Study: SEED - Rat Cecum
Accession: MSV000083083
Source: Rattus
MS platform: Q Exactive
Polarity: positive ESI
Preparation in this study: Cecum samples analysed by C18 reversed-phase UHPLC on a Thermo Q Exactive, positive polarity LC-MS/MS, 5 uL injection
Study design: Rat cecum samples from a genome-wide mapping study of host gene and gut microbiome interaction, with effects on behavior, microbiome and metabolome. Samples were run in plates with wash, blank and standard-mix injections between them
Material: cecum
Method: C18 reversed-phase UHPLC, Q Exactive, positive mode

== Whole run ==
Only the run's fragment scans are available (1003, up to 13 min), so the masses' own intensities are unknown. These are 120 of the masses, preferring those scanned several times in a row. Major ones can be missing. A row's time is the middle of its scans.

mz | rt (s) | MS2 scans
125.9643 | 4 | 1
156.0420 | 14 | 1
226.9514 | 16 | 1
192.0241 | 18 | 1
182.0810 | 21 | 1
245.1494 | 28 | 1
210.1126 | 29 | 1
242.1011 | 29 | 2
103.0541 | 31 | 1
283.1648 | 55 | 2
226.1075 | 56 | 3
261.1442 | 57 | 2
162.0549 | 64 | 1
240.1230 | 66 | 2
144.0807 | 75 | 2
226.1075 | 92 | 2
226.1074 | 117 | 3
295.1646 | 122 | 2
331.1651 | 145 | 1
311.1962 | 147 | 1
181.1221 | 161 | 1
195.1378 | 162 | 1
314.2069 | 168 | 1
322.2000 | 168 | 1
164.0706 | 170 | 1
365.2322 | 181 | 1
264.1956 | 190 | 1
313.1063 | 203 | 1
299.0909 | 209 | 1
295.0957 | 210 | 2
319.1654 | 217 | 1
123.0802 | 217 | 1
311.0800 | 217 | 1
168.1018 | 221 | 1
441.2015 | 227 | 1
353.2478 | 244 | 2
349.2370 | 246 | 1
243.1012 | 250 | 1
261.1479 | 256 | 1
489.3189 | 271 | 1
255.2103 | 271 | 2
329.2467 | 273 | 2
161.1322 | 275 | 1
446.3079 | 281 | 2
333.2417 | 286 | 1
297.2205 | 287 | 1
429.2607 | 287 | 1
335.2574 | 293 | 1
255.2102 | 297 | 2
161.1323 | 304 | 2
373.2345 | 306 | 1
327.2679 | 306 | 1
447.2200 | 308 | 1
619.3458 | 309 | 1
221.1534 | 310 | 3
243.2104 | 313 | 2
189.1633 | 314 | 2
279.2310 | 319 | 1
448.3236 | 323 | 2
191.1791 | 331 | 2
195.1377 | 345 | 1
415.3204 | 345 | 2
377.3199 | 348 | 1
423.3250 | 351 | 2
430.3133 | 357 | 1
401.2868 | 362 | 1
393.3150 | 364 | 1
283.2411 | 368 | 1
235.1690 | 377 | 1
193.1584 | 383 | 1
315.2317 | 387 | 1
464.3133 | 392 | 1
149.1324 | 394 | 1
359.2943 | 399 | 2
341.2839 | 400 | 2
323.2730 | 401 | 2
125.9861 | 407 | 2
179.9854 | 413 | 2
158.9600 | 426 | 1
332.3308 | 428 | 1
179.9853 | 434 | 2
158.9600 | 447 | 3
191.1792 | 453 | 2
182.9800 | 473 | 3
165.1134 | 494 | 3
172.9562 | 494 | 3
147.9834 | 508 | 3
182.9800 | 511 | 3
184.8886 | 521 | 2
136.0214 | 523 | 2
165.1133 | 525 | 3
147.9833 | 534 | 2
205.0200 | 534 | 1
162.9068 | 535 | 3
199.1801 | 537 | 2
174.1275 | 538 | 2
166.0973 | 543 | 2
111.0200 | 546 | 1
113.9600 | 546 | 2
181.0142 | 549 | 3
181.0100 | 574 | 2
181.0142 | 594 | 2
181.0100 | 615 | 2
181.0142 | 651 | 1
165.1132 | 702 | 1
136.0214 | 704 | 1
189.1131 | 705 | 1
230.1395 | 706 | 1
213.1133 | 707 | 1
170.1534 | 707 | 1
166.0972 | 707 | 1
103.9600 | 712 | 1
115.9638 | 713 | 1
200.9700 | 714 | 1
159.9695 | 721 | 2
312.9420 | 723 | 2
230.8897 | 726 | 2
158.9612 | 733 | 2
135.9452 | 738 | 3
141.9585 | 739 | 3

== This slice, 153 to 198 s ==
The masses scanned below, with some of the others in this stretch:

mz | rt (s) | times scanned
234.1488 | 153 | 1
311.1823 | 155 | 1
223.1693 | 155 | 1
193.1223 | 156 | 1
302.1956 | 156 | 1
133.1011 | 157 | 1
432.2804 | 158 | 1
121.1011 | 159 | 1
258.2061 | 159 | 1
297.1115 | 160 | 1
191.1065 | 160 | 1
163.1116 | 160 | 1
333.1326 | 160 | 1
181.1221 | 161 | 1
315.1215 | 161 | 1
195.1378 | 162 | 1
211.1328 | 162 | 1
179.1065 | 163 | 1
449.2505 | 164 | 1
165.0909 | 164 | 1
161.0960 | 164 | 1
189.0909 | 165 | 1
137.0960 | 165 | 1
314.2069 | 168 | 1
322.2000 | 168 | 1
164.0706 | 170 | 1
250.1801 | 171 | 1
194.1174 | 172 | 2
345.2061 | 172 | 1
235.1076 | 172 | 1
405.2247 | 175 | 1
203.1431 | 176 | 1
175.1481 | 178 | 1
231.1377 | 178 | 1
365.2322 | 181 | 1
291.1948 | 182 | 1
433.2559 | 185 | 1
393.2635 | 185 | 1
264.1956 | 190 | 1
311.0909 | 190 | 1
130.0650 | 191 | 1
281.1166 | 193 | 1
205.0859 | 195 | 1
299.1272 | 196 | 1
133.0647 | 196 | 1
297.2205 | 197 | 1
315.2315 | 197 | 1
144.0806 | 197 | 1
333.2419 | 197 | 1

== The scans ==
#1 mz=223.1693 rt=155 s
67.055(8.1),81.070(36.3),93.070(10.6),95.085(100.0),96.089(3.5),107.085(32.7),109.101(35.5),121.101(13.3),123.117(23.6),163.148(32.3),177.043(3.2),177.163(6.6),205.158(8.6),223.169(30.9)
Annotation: Ion formula C14H23O2+; adduct and structure open. (p = 1.00).
Peaks:
67.055 C5H7+
81.070 C6H9+
93.070 C7H9+
95.085 C7H11+
107.085 C8H11+
109.101 C8H13+
121.101 C9H13+
123.117 C9H15+
163.148 C12H19+
177.163 C13H21+
205.158 C14H21O+
223.169 precursor

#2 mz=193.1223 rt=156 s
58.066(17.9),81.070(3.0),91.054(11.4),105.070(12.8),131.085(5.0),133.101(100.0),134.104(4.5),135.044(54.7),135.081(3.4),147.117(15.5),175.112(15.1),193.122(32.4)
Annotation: Ion formula C12H17O2+; adduct and structure open. (p = 1.00).
Peaks:
91.054 C7H7+
105.070 C8H9+
131.085 C10H11+
133.101 C10H13+
135.044 C8H7O2+
147.117 C11H15+
175.112 C12H15O+
193.122 precursor

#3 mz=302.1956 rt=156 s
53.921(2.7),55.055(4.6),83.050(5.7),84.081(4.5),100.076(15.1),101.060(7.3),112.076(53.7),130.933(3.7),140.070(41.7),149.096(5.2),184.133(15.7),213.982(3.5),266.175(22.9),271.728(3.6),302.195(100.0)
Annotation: Likely formula C15H27NO5 ([M+H]+, ion C15H28NO5+). (p = 0.92).
Peaks:
55.055 C4H7+
83.050 C5H7O+
84.081 C5H10N+
100.076 C5H10NO+
101.060 C5H9O2+
112.076 C6H10NO+
140.070 C7H10NO2+
149.096 C10H13O+
184.133 C10H18NO2+
266.175 C15H24NO3+
302.195 precursor

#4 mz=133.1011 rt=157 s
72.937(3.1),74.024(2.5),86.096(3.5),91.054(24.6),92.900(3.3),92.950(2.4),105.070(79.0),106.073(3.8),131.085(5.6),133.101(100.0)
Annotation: Ion formula C10H13+; adduct and structure open. (p = 1.00).
Peaks:
91.054 C7H7+
105.070 C8H9+
133.101 precursor

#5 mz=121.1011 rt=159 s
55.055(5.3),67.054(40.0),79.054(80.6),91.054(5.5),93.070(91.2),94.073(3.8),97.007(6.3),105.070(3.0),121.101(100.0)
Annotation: Ion formula C9H13+; adduct and structure open. (p = 1.00).
Peaks:
55.055 C4H7+
67.054 C5H7+
79.054 C6H7+
91.054 C7H7+
93.070 C7H9+
121.101 precursor

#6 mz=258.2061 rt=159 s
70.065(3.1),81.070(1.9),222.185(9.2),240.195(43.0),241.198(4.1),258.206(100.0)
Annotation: Likely formula C14H27NO3 ([M+H]+, ion C14H28NO3+). (p = 0.95).
Chance of each structure for C14H27NO3 [M+H]+:
CC1NC(CCCCCCCC(=O)O)CCC1O: 0.21
not listed: 0.79
Peaks:
70.065 C4H8N+
81.070 C6H9+
222.185 C14H24NO+
240.195 C14H26NO2+
258.206 precursor

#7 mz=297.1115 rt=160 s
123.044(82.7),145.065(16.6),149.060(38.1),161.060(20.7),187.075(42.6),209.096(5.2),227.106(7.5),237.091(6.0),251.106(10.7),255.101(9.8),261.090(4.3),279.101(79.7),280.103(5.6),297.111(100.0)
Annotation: Ion formula C18H17O4+; adduct and structure open. (p = 1.00).
Peaks:
123.044 C7H7O2+
145.065 C10H9O+
149.060 C9H9O2+
161.060 C10H9O2+
187.075 C12H11O2+
209.096 C15H13O+
227.106 C15H15O2+
237.091 C16H13O2+
251.106 C17H15O2+
255.101 C16H15O3+
261.090 C18H13O2+
279.101 C18H15O3+
297.111 precursor

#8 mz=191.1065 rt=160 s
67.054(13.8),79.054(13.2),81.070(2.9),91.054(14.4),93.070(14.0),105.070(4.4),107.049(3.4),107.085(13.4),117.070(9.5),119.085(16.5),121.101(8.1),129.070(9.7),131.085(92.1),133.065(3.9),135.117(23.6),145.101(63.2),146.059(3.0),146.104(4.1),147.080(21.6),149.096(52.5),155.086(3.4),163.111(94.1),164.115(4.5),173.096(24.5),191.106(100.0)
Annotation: Ion formula C12H15O2+; adduct and structure open. (p = 1.00).
Peaks:
67.054 C5H7+
79.054 C6H7+
91.054 C7H7+
93.070 C7H9+
105.070 C8H9+
107.085 C8H11+
117.070 C9H9+
119.085 C9H11+
121.101 C9H13+
129.070 C10H9+
131.085 C10H11+
133.065 C9H9O+
135.117 C10H15+
145.101 C11H13+
147.080 C10H11O+
149.096 C10H13O+
163.111 C11H15O+
173.096 C12H13O+
191.106 precursor

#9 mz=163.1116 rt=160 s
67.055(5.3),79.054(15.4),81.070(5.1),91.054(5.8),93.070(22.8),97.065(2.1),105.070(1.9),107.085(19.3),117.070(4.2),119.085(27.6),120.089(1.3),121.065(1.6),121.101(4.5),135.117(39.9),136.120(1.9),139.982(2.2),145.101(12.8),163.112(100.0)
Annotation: Ion formula C11H15O+; adduct and structure open. (p = 1.00).
Peaks:
67.055 C5H7+
79.054 C6H7+
81.070 C6H9+
91.054 C7H7+
93.070 C7H9+
97.065 C6H9O+
105.070 C8H9+
107.085 C8H11+
117.070 C9H9+
119.085 C9H11+
121.101 C9H13+
135.117 C10H15+
145.101 C11H13+
163.112 precursor

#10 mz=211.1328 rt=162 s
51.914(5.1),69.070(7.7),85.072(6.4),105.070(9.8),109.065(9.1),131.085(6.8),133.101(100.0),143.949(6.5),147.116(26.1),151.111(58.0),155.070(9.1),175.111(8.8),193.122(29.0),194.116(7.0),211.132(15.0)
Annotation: [M+H]+ of Jasmonic acid (C12H18O3); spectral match. CCC=CCC1C(=O)CCC1CC(=O)O. Belongs to Fatty Acyls.
Peaks:
69.070 C5H9+
105.070 C8H9+
109.065 C7H9O+
131.085 C10H11+
133.101 C10H13+
147.116 C11H15+
151.111 C10H15O+
155.070 C8H11O3+
175.111 C12H15O+
193.122 C12H17O2+
211.132 precursor

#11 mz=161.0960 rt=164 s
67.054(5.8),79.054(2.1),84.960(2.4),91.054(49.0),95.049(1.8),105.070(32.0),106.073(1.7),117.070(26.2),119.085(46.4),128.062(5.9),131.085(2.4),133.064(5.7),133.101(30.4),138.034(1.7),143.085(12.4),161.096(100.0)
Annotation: Ion formula C11H13O+; adduct and structure open. (p = 1.00).
Peaks:
67.054 C5H7+
79.054 C6H7+
91.054 C7H7+
105.070 C8H9+
117.070 C9H9+
119.085 C9H11+
128.062 C10H8+•
131.085 C10H11+
133.064 C9H9O+
133.101 C10H13+
143.085 C11H11+
161.096 precursor

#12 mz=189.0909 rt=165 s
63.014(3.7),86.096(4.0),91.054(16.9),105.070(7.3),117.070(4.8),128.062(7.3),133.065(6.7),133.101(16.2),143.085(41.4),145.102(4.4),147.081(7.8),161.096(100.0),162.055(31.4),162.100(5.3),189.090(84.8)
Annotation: Ion formula C12H13O2+; adduct and structure open. (p = 1.00).
Chance of each structure for C12H14O3 [M+H-H2O]+:
7-(5-oxocyclopenten-1-yl)hept-5-ynoic acid, O=C(O)CCCC#CCC1=CCCC1=O: 0.07
9-butylidene-8,10-dioxatricyclo[4.3.1.01,6]dec-4-en-7-one, CCCC=C1OC(=O)C23C=CCCC12O3: 0.03
not listed: 0.90
Peaks:
91.054 C7H7+
105.070 C8H9+
117.070 C9H9+
133.065 C9H9O+
133.101 C10H13+
143.085 C11H11+
145.102 C11H13+
147.081 C10H11O+
161.096 C11H13O+
189.090 precursor

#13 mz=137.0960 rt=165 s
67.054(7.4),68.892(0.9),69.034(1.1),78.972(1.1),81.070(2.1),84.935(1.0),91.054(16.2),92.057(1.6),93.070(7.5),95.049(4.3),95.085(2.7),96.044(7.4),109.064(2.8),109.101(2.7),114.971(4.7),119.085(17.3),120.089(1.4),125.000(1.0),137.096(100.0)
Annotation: Ion formula C9H13O+; adduct and structure open. (p = 1.00).
Peaks:
67.054 C5H7+
69.034 C4H5O+
81.070 C6H9+
91.054 C7H7+
93.070 C7H9+
95.049 C6H7O+
95.085 C7H11+
109.064 C7H9O+
109.101 C8H13+
119.085 C9H11+
137.096 precursor

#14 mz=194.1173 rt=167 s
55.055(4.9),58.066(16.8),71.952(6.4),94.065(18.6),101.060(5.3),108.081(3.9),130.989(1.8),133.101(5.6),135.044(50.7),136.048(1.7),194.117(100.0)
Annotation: Ion formula C11H16NO2+; adduct and structure open. (p = 1.00).
Chance of each structure for C11H16NO2 [M]+:
(4-carboxyphenyl)methyl-trimethylazanium, C[N+](C)(C)Cc1ccc(C(=O)O)cc1: 0.18
(3-carboxyphenyl)methyl-trimethylazanium, C[N+](C)(C)Cc1cccc(C(=O)O)c1: 0.04
not listed: 0.78
Peaks:
55.055 C4H7+
58.066 C3H8N+
94.065 C6H8N+
101.060 C5H9O2+
108.081 C7H10N+
133.101 C10H13+
135.044 C8H7O2+
194.117 precursor

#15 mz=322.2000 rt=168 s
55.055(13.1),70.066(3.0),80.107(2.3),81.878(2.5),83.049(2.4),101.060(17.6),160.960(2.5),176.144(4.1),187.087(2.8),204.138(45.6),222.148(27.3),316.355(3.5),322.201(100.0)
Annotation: Ion formula C18H28NO4+; adduct and structure open. (p = 1.00).
Peaks:
55.055 C4H7+
70.066 C4H8N+
83.049 C5H7O+
101.060 C5H9O2+
176.144 C12H18N+
204.138 C13H18NO+
222.148 C13H20NO2+
322.201 precursor

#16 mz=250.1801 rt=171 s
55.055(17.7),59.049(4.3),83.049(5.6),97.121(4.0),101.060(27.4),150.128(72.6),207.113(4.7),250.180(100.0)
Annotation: Ion formula C15H24NO2+; adduct and structure open. (p = 1.00).
Peaks:
55.055 C4H7+
59.049 C3H7O+
83.049 C5H7O+
101.060 C5H9O2+
150.128 C10H16N+
250.180 precursor

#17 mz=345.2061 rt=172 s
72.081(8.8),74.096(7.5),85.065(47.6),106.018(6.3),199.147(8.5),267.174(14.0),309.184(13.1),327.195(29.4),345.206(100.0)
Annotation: Ion formula C21H29O4+; adduct and structure open. (p = 0.98). Class: Steroids and steroid derivatives.
Chance of each structure:
CC(=O)C1CCC2C3CCC45OC4C(=O)CCC5(C)C3C(=O)CC12C as [M+H]+: 0.24
CC(=O)C1CCC2C3CC4OCC5(C4=CC(=O)CC5O)C3CCC12C as [M+H]+: 0.15
CC(=O)C1CCC2C3CCC4=CC(=O)CC(O)C4(C)C3C(=O)CC12C as [M+H]+: 0.12
CC(=O)C1CCC2C3CC(=O)C4=CC(=O)CC(O)C4(C)C3CCC12C as [M+H]+: 0.06
Hydrocortisone, CC12CCC(=O)C=C1CCC1C2C(O)CC2(C)C1CCC2(O)C(=O)CO as [M+H-H2O]+: 0.05
not listed: 0.38
Peaks:
85.065 C5H9O+
199.147 C15H19+
267.174 C19H23O+
309.184 C21H25O2+
327.195 C21H27O3+
345.206 precursor

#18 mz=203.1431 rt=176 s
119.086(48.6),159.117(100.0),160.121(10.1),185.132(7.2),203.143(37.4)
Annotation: Ion formula C14H19O+; adduct and structure open. May be an in-source fragment. (p = 0.99).
Peaks:
119.086 C9H11+
159.117 C12H15+
185.132 C14H17+
203.143 precursor

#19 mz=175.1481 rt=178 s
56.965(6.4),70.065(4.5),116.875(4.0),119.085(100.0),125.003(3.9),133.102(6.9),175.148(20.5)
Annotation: Ion formula C13H19+; adduct and structure open. (p = 0.99).
Peaks:
119.085 C9H11+
133.102 C10H13+
175.148 precursor

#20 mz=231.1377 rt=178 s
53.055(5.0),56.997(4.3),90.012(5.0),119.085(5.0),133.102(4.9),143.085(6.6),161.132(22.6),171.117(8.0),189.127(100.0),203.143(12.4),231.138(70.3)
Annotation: Ion formula C15H19O2+; adduct and structure open. (p = 1.00).
Peaks:
56.997 C2HO2+
119.085 C9H11+
143.085 C11H11+
161.132 C12H17+
171.117 C13H15+
189.127 C13H17O+
203.143 C14H19O+
231.138 precursor

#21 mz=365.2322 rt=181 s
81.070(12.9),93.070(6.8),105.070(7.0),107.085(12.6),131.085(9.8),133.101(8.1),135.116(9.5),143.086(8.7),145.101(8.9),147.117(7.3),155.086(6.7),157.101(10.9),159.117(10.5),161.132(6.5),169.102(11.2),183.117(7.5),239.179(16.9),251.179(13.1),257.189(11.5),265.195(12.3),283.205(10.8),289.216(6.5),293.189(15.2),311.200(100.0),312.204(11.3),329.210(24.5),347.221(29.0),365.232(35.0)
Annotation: Level 3: related to the [M+H]+ ion of a known compound, CC(CCC(=O)O)C1CCC2C3C(=O)C(O)C4CC(O)CCC4(C)C3CCC12C, with -C3H6 (-42.0470 Da). Likely C21H32O5, observed as [M+H]+. Treat the relationship as a lead only.
Peaks:
81.070 C6H9+
93.070 C7H9+
105.070 C8H9+
107.085 C8H11+
131.085 C10H11+
133.101 C10H13+
135.116 C10H15+
143.086 C11H11+
145.101 C11H13+
147.117 C11H15+
155.086 C12H11+
157.101 C12H13+
159.117 C12H15+
161.132 C12H17+
169.102 C13H13+
183.117 C14H15+
239.179 C18H23+
251.179 C19H23+
265.195 C20H25+
283.205 C20H27O+
293.189 C21H25O+
311.200 C21H27O2+
329.210 C21H29O3+
347.221 C21H31O4+
365.232 precursor

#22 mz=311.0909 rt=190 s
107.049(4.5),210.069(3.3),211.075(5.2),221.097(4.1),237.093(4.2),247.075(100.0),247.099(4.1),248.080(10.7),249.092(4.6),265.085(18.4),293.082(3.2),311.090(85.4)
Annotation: Likely formula C18H14O5 ([M+H]+, ion C18H15O5+). (p = 0.97).
Peaks:
107.049 C7H7O+
211.075 C14H11O2+
221.097 C16H13O+
247.075 C17H11O2+
265.085 C17H13O3+
311.090 precursor

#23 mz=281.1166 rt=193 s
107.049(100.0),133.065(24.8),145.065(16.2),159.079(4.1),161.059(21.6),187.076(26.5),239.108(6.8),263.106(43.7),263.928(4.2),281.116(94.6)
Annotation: Ion formula C18H17O3+; adduct and structure open. (p = 1.00).
Peaks:
107.049 C7H7O+
133.065 C9H9O+
145.065 C10H9O+
159.079 C11H11O+
161.059 C10H9O2+
187.076 C12H11O2+
263.106 C18H15O2+
281.116 precursor

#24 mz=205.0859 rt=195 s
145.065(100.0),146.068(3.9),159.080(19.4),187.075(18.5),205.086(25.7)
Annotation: Ion formula C12H13O3+; adduct and structure open. (p = 1.00).
Peaks:
145.065 C10H9O+
159.080 C11H11O+
187.075 C12H11O2+
205.086 precursor

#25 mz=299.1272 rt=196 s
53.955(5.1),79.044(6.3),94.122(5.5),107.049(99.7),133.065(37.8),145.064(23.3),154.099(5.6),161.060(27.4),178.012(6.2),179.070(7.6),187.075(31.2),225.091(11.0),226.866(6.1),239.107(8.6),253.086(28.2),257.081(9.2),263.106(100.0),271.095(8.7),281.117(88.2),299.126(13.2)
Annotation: [M+H]+ of C18H18O4. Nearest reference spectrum Enterolactone, Oc1cccc(CC2C(=O)OCC2Cc2cccc(O)c2)c1; the fit is partial, so an isomer is as likely. Compound class: Lignans, neolignans and related compounds > Furanoid lignans.
Peaks:
107.049 C7H7O+
133.065 C9H9O+
145.064 C10H9O+
161.060 C10H9O2+
179.070 C10H11O3+
187.075 C12H11O2+
239.107 C16H15O2+
263.106 C18H15O2+
281.117 C18H17O3+
299.126 precursor

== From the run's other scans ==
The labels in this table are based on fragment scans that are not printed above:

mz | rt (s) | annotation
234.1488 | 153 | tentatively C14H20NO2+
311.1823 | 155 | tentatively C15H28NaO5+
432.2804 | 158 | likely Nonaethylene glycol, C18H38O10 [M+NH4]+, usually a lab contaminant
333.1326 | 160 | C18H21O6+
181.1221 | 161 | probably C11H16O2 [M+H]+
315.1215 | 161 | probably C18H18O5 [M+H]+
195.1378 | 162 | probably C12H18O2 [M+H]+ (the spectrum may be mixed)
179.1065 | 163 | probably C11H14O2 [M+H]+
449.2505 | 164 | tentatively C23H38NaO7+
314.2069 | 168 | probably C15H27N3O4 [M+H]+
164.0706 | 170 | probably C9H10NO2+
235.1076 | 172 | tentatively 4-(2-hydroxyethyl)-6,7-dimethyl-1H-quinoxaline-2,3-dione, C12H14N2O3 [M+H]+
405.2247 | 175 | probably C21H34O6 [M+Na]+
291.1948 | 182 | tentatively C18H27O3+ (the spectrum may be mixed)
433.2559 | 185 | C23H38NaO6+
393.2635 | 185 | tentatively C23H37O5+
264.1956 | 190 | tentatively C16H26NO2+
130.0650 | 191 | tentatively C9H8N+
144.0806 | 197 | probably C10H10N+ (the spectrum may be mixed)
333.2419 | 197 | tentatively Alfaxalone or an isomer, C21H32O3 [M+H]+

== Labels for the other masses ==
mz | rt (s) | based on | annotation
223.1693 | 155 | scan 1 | C14H23O2+
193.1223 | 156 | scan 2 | C12H17O2+
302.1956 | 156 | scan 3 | probably C15H27NO5 [M+H]+
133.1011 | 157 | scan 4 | C10H13+
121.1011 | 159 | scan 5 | C9H13+
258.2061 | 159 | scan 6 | probably C14H27NO3 [M+H]+
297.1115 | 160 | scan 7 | C18H17O4+
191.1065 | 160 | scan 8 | C12H15O2+
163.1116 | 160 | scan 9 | C11H15O+
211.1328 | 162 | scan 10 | putatively Jasmonic acid, C12H18O3 [M+H]+
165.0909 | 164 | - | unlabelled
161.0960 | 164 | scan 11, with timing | probably [M+H-H2O]+ of the molecule that gives 179.1065 (C11H14O2)
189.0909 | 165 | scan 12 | C12H13O2+
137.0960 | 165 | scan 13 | C9H13O+
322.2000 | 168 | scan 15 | C18H28NO4+
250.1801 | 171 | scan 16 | C15H24NO2+
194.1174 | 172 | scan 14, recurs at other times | C11H16NO2+ (perhaps background, or a peak's tail)
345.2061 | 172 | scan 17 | C21H29O4+
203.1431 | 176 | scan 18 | C14H19O+
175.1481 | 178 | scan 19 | C13H19+
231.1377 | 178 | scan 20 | C15H19O2+
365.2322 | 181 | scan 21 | probably C21H32O5 [M+H]+
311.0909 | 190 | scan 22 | probably C18H14O5 [M+H]+
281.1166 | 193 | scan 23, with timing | probably [M+H-H2O]+ of the molecule that gives 299.1272 (tentatively Enterolactone or an isomer)
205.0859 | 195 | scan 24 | C12H13O3+
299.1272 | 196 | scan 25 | tentatively Enterolactone or an isomer, C18H18O4 [M+H]+
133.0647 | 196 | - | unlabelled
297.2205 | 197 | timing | probably [M+H-2H2O]+ of the molecule that gives 333.2419 (tentatively Alfaxalone or an isomer)
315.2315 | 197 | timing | probably [M+H-H2O]+ of the molecule that gives 333.2419 (tentatively Alfaxalone or an isomer)

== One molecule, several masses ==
- At 163 s, 2 masses probably come from one molecule, C11H14O2: 179.1065 [M+H]+ and 161.0960 [M+H-H2O]+.
- At 196 s, 2 masses probably come from one molecule, tentatively Enterolactone or an isomer (C18H18O4): 299.1272 [M+H]+ and 281.1166 [M+H-H2O]+.
- At 197 s, 3 masses probably come from one molecule, tentatively Alfaxalone or an isomer (C21H32O3): 333.2419 [M+H]+, 315.2315 [M+H-H2O]+ and 297.2205 [M+H-2H2O]+.